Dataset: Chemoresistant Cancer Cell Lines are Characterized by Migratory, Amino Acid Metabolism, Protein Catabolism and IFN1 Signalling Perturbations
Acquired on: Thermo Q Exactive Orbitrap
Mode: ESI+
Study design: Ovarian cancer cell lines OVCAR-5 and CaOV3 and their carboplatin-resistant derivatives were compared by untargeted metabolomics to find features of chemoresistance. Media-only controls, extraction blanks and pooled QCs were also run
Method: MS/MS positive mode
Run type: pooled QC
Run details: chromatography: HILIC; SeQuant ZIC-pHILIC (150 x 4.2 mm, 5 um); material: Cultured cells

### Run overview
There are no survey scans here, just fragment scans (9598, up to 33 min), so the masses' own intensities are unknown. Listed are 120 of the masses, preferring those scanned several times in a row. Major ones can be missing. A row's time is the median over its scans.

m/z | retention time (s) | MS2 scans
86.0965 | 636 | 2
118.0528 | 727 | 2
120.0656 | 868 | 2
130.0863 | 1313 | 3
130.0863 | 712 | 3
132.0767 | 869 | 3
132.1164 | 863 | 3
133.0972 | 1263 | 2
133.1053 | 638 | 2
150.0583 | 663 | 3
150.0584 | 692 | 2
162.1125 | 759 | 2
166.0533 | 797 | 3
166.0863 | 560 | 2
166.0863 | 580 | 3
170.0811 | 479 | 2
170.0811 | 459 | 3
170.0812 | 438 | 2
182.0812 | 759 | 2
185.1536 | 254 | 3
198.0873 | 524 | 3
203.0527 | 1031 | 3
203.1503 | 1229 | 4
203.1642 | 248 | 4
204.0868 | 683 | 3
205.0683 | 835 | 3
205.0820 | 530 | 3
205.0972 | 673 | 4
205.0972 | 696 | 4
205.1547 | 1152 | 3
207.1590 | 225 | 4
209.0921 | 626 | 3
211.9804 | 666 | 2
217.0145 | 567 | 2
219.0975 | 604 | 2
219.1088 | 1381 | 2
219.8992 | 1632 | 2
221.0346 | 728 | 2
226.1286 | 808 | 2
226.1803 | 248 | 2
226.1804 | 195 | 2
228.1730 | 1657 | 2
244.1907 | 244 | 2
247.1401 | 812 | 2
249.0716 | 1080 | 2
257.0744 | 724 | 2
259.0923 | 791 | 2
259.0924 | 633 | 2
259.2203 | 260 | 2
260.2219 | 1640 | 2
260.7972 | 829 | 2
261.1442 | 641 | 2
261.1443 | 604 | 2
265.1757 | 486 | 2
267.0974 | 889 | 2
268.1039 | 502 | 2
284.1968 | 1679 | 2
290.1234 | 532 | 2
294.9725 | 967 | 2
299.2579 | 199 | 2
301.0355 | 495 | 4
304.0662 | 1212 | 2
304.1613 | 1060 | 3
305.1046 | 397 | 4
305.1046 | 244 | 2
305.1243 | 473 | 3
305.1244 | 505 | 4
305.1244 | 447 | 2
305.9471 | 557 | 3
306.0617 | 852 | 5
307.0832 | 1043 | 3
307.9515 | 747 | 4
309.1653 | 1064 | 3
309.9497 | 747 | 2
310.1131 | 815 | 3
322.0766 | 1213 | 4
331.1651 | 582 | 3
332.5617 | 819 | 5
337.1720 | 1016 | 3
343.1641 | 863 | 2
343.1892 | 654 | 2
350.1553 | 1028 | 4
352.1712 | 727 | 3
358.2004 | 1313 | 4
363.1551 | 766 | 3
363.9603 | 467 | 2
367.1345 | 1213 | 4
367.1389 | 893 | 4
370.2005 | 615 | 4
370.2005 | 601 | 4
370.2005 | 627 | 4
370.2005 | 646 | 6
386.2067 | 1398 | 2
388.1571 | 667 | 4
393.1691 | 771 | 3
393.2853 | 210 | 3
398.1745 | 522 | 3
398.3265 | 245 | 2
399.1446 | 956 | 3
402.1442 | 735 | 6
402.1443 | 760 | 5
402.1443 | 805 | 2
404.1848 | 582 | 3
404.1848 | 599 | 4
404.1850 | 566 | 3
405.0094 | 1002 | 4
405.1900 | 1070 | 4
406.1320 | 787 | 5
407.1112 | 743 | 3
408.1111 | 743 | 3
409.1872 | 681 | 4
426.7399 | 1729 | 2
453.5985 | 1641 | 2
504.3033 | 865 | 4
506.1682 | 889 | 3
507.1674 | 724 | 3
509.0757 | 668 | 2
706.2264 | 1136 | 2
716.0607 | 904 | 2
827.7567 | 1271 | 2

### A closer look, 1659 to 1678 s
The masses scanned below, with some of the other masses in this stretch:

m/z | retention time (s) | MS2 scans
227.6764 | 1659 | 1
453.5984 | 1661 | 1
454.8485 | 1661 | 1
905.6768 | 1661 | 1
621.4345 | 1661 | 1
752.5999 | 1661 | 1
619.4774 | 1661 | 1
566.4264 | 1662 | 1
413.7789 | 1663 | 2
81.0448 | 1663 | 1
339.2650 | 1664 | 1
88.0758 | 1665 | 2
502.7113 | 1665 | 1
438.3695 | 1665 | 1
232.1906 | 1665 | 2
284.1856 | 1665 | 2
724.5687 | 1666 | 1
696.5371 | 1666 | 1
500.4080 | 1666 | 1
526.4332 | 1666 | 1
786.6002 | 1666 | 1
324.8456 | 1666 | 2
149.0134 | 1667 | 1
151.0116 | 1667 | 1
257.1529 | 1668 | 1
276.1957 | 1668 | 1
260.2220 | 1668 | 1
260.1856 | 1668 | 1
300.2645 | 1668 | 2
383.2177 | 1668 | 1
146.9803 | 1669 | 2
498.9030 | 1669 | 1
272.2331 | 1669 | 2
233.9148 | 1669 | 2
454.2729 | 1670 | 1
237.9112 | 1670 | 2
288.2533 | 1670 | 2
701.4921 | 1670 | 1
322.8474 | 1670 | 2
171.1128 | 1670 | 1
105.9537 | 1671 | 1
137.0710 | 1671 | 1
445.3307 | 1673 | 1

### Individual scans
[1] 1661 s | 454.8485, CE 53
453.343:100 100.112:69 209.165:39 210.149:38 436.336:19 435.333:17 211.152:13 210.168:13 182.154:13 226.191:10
Fragments with one fitting formula: 100.112 C6H14N+. No formula scored well. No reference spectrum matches. The spectrum may be mixed.

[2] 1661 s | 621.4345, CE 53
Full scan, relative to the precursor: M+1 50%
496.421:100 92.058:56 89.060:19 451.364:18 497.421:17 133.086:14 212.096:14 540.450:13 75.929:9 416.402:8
Fragments with one fitting formula: 133.086 C6H13O3+, 89.060 C4H9O2+. No formula scored well. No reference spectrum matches.

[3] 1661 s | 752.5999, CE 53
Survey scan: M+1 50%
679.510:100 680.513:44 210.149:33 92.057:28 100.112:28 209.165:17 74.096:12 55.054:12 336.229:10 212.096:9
Fragments with one fitting formula: 100.112 C6H14N+, 74.096 C4H12N+, 55.054 C4H7+. No formula scored well. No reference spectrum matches.

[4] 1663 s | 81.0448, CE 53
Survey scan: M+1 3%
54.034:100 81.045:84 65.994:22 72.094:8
Ion C4H5N2+, likely [M+H]+ of C4H4N2; structure open.
Chance of each structure for C4H4N2 [M+H]+: Pyrimidine, c1cncnc1, p=0.35 | Pyrazine, c1cnccn1, p=0.28 | Pyridazine, c1ccnnc1, p=0.10 | none of these, p=0.27

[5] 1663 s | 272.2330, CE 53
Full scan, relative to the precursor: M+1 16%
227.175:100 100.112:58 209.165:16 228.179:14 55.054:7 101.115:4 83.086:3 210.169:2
Losses from the precursor: C2H7N to 227.175. Candidate ion formulas, none certain: C14H30N3O2+ 0.85. The first would be C14H29N3O2 as [M+H]+. If C14H30N3O2+: peaks explained: 227.175 C12H23N2O2+, 209.165 C12H21N2O+, 100.112 C6H14N+, 55.054 C4H7+. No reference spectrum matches.

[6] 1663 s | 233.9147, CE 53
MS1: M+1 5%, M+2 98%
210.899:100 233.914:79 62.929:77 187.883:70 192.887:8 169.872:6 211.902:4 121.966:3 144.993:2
Reads as inorganic or metal-containing ion.

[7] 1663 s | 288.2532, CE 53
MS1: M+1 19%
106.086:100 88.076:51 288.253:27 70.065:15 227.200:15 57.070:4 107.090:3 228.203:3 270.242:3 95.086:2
C16H33NO3, seen as [M+H]+. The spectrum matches Lauryl diethanolamide, CCCCCCCCCCCC(=O)N(CCO)CCO (MSI level 2). Chain, branch and double-bond positions are not determined.

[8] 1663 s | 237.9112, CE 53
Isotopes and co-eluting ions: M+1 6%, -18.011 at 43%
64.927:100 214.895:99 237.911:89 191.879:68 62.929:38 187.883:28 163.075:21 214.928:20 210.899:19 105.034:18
Reads as inorganic or metal-containing ion.

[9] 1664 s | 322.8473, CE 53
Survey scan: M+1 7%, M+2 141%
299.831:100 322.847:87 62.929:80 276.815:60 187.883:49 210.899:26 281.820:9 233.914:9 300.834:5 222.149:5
Reads as inorganic or metal-containing ion.

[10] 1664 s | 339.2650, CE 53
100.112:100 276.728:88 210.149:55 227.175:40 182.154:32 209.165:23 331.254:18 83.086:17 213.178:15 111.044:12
Fragments with one fitting formula: 111.044 C6H7O2+, 100.112 C6H14N+, 83.086 C6H11+. No formula scored well. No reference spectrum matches.

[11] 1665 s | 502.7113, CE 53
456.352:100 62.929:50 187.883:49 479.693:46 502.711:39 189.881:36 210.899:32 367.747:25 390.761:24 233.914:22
Reads as inorganic or metal-containing ion. A better scan would help confirm this.

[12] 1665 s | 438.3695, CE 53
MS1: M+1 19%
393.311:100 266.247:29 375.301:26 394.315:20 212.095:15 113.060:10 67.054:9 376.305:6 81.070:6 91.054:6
Losses from the precursor: C2H7N to 393.311. Fragments with one fitting formula: 113.060 C6H9O2+, 91.054 C7H7+, 81.070 C6H9+, 67.054 C5H7+. Candidate ion formulas, none certain: C25H48N3O3+ 0.33. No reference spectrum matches.

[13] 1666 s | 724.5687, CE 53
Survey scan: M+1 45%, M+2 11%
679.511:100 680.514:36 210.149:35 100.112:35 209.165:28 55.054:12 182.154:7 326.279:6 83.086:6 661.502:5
Losses from the precursor: C2H7N to 679.511. Fragments with one fitting formula: 100.112 C6H14N+, 83.086 C6H11+, 55.054 C4H7+. No formula scored well. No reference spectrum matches.

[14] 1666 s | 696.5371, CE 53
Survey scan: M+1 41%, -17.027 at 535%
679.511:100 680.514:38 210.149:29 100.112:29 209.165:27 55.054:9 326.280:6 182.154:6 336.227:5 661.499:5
Losses from the precursor: NH3 to 679.511. Fragment formulas: 679.511 C36H67N6O6+, 326.280 C18H36N3O2+, 210.149 C12H20NO2+, 209.165 C12H21N2O+, 100.112 C6H14N+, 55.054 C4H7+. [M+NH4]+ of C36H66N6O6; a weak lead is O=C1CCCCC(=O)NCCCCCCNC(=O)CCCCC(=O)NCCCCCCNC(=O)CCCCC(=O)NCCCCCCN1 or something close to it.
Chance of each structure for C36H66N6O6 [M+NH4]+: O=C1CCCCC(=O)NCCCCCCNC(=O)CCCCC(=O)NCCCCCCNC(=O)CCCCC(=O)NCCCCCCN1, p=0.36 | none of these, p=0.64

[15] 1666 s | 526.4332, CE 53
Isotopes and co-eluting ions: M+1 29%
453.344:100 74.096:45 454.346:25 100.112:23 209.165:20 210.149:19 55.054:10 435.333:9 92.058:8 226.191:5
Fragments with one fitting formula: 100.112 C6H14N+, 74.096 C4H12N+, 55.054 C4H7+. No formula scored well. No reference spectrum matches.

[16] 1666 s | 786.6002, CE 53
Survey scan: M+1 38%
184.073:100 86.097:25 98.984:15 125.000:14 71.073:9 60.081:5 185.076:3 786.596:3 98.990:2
Lipid: PC 36:2 (C44H84NO8P, [M+H]+). Only the total of carbons and double bonds is known.

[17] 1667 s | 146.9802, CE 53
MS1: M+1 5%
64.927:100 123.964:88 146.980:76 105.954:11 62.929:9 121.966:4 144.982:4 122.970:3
Reads as inorganic or metal-containing ion.

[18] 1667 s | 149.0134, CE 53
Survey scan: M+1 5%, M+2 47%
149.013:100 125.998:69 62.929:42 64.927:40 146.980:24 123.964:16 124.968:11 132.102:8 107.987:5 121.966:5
No formula scored well. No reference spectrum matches.

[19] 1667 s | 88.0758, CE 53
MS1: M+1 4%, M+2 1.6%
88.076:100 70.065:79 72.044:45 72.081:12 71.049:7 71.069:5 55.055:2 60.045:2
Ion formula C4H10NO+; adduct and structure open. May be an in-source fragment.

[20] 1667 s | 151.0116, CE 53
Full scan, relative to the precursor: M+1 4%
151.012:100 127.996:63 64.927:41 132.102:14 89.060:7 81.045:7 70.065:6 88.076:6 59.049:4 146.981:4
No formula scored well. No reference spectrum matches.

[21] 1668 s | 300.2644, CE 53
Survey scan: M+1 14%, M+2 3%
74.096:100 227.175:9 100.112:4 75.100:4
Fragments with one fitting formula: 74.096 C4H12N+. Candidate ion formulas, none certain: C16H34N3O2+ 0.81. The first would be C16H33N3O2 as [M+H]+. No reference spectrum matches.

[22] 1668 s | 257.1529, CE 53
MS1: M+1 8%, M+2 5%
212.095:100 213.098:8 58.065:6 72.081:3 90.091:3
Losses from the precursor: C2H7N to 212.095. Fragments with one fitting formula: 58.065 C3H8N+. No formula scored well. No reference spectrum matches.

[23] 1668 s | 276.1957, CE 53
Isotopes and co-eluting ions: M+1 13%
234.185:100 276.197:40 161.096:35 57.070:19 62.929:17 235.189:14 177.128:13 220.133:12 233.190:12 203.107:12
Losses from the precursor: C2H2O to 234.185, HNCO to 233.190, C4H8 to 220.133. Ion C17H26NO2+, likely [M+H]+ of C17H25NO2; structure open.

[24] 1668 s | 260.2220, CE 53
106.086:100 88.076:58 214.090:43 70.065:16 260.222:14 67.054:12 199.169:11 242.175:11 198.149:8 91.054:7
Ion C14H30NO3+, likely [M+H]+ of C14H29NO3; structure open. Class: Fatty Acyls. The spectrum may be mixed.
Chance of each structure for C14H29NO3 [M+H]+: N,N-bis(2-hydroxyethyl)decanamide, CCCCCCCCCC(=O)N(CCO)CCO, p=0.44 | none of these, p=0.56

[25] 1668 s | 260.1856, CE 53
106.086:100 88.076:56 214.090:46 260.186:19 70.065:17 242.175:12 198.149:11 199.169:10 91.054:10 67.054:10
Ion formula C13H26NO4+; adduct and structure open.

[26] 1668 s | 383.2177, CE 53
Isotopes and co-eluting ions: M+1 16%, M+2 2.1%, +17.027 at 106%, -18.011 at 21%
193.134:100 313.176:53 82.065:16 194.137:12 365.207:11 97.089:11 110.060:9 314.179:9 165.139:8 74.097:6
Tentative composition C19H31N2O6+. This ion alone may not settle the call.

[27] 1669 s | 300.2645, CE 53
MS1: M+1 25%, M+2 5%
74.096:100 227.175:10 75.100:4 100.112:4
Fragments with one fitting formula: 74.096 C4H12N+. Candidate ion formulas, none certain: C16H34N3O2+ 0.80. The first would be C16H33N3O2 as [M+H]+. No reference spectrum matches.

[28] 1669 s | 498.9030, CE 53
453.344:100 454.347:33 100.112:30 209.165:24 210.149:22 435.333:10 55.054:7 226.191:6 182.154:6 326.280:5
Fragments with one fitting formula: 100.112 C6H14N+, 55.054 C4H7+. No formula scored well. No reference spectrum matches. The spectrum may be mixed.

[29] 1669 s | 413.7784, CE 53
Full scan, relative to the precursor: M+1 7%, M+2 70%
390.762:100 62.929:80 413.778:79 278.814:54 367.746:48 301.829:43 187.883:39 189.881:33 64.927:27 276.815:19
Reads as inorganic or metal-containing ion.

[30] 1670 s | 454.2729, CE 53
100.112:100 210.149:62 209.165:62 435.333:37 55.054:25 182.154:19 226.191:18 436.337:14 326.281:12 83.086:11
Fragments with one fitting formula: 100.112 C6H14N+, 83.086 C6H11+, 55.054 C4H7+. Candidate ion formulas, none certain: C23H40N3O4S+ 0.10. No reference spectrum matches. The spectrum may be mixed.

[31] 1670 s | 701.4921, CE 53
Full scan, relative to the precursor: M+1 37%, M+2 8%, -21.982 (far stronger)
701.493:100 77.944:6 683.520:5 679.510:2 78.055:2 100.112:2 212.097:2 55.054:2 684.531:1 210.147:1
Tentative composition C36H66N6NaO6+. This ion alone may not settle the call.

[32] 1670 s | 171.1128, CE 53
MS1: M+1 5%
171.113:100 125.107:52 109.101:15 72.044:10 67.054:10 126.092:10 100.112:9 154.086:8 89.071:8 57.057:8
Assigned product ions: 126.092 C7H12NO+, 125.107 C7H13N2+, 72.044 C3H6NO+, 67.054 C5H7+. Ion formula C8H15N2O2+; adduct and structure open.

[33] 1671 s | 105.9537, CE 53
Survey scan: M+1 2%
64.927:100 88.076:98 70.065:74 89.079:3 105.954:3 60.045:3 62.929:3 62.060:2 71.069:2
No formula scored well. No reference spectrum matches.

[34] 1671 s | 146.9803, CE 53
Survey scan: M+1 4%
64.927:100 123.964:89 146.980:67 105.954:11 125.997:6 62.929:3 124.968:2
Reads as inorganic or metal-containing ion.

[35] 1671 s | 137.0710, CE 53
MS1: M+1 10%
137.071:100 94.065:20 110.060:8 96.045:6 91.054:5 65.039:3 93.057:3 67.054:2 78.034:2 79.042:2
Peaks explained: 110.060 C6H8NO+, 96.045 C5H6NO+, 94.065 C6H8N+, 65.039 C5H5+. [M]+ of C7H9N2O. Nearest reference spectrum 1-Methylnicotinamide, [n+]1(C)cccc(C(N)=O)c1; the fit is partial, so an isomer is as likely.

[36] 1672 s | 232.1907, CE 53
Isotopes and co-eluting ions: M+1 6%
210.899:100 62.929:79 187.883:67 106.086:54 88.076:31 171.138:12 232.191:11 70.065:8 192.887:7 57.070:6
Tentative composition C12H26NO3+. This spectrum alone may not be enough to confirm it. Some main peaks are unassigned, so the spectrum may be mixed.

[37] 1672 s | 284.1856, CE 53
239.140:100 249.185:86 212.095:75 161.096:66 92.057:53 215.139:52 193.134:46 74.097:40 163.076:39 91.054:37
Fragments with one fitting formula: 91.054 C7H7+, 74.097 C4H12N+. No formula scored well. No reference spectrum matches. The spectrum may be mixed.

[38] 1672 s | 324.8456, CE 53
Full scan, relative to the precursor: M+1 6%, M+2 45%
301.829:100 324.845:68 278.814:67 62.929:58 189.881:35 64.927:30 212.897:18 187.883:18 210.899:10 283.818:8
Reads as inorganic or metal-containing ion.

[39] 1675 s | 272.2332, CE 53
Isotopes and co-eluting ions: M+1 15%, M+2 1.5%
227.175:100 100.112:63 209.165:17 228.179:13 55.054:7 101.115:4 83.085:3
Losses from the precursor: C2H7N to 227.175. Candidate ion formulas, none certain: C14H30N3O2+ 0.90. The first would be C14H29N3O2 as [M+H]+. If C14H30N3O2+: assigned product ions: 227.175 C12H23N2O2+, 100.112 C6H14N+. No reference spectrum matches.

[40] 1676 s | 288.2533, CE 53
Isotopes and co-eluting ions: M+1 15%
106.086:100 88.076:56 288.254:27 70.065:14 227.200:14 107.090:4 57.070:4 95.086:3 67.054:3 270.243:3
Peaks explained: 106.086 C4H12NO2+, 88.076 C4H10NO+, 70.065 C4H8N+. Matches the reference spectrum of Lauryl diethanolamide. Formula C16H33NO3, ion [M+H]+, structure OCCN(CCO)C(=O)CCCCCCCCCCC. Chain isomers are possible.

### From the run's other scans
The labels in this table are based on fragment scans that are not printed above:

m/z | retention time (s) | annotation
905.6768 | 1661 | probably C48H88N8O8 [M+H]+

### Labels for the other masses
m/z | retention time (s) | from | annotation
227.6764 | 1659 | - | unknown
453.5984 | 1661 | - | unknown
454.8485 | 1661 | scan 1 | unknown
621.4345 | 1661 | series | likely an ethoxylated polymer, one of a series 44.026 Da apart in neutral mass
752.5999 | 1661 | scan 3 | unknown
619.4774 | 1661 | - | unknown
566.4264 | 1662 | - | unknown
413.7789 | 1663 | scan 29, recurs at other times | probably an inorganic or metal-containing ion (perhaps background, or a peak's tail)
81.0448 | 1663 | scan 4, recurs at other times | probably C4H4N2 [M+H]+ (perhaps background, or a peak's tail)
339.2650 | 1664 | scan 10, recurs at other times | unknown (perhaps background, or a peak's tail)
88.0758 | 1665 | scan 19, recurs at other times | C4H10NO+ (perhaps background, or a peak's tail)
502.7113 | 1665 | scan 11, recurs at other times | probably an inorganic or metal-containing ion (perhaps background, or a peak's tail)
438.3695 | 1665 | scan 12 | unknown
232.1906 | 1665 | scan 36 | tentatively C12H26NO3+ (the spectrum may be mixed)
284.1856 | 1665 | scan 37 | unknown
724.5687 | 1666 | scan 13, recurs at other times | unknown (perhaps background, or a peak's tail)
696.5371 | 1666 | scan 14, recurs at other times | tentatively O=C1CCCCC(=O)NCCCCCCNC(=O)CCCCC(=O)NCCCCCCNC(=O)CCCCC(=O)NCCCCCCN1 or an isomer, C36H66N6O6 [M+NH4]+, usually a lab contaminant (perhaps background, or a peak's tail)
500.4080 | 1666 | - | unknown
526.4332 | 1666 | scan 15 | unknown
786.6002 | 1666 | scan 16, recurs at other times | PC 36:2, C44H84NO8P [M+H]+ (perhaps background, or a peak's tail)
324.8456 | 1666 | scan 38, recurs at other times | probably an inorganic or metal-containing ion (perhaps background, or a peak's tail)
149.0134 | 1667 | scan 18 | unknown
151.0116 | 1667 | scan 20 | unknown
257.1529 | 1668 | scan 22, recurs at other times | unknown (perhaps background, or a peak's tail)
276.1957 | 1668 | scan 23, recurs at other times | probably C17H25NO2 [M+H]+ (perhaps background, or a peak's tail)
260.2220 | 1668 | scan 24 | probably C14H29NO3 [M+H]+ (the spectrum may be mixed)
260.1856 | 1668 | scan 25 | C13H26NO4+
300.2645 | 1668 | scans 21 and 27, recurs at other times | unknown (perhaps background, or a peak's tail)
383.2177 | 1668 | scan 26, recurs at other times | tentatively C19H31N2O6+ (perhaps background, or a peak's tail)
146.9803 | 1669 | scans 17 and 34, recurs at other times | probably an inorganic or metal-containing ion (perhaps background, or a peak's tail)
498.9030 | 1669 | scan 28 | unknown
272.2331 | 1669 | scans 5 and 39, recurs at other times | unknown (perhaps background, or a peak's tail)
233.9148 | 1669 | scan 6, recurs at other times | probably an inorganic or metal-containing ion (perhaps background, or a peak's tail)
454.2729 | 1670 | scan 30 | unknown
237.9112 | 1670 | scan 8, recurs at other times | probably an inorganic or metal-containing ion (perhaps background, or a peak's tail)
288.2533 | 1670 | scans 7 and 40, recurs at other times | putatively Lauryl diethanolamide or an isomer, C16H33NO3 [M+H]+, usually a lab contaminant (perhaps background, or a peak's tail)
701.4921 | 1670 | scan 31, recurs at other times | tentatively C36H66N6NaO6+ (perhaps background, or a peak's tail)
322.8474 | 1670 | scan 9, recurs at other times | probably an inorganic or metal-containing ion (perhaps background, or a peak's tail)
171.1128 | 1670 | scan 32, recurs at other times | C8H15N2O2+ (perhaps background, or a peak's tail)
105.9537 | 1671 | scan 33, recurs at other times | unknown (perhaps background, or a peak's tail)
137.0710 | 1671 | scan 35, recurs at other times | tentatively 1-Methylnicotinamide or an isomer, C7H9N2O [M]+ (perhaps background, or a peak's tail)
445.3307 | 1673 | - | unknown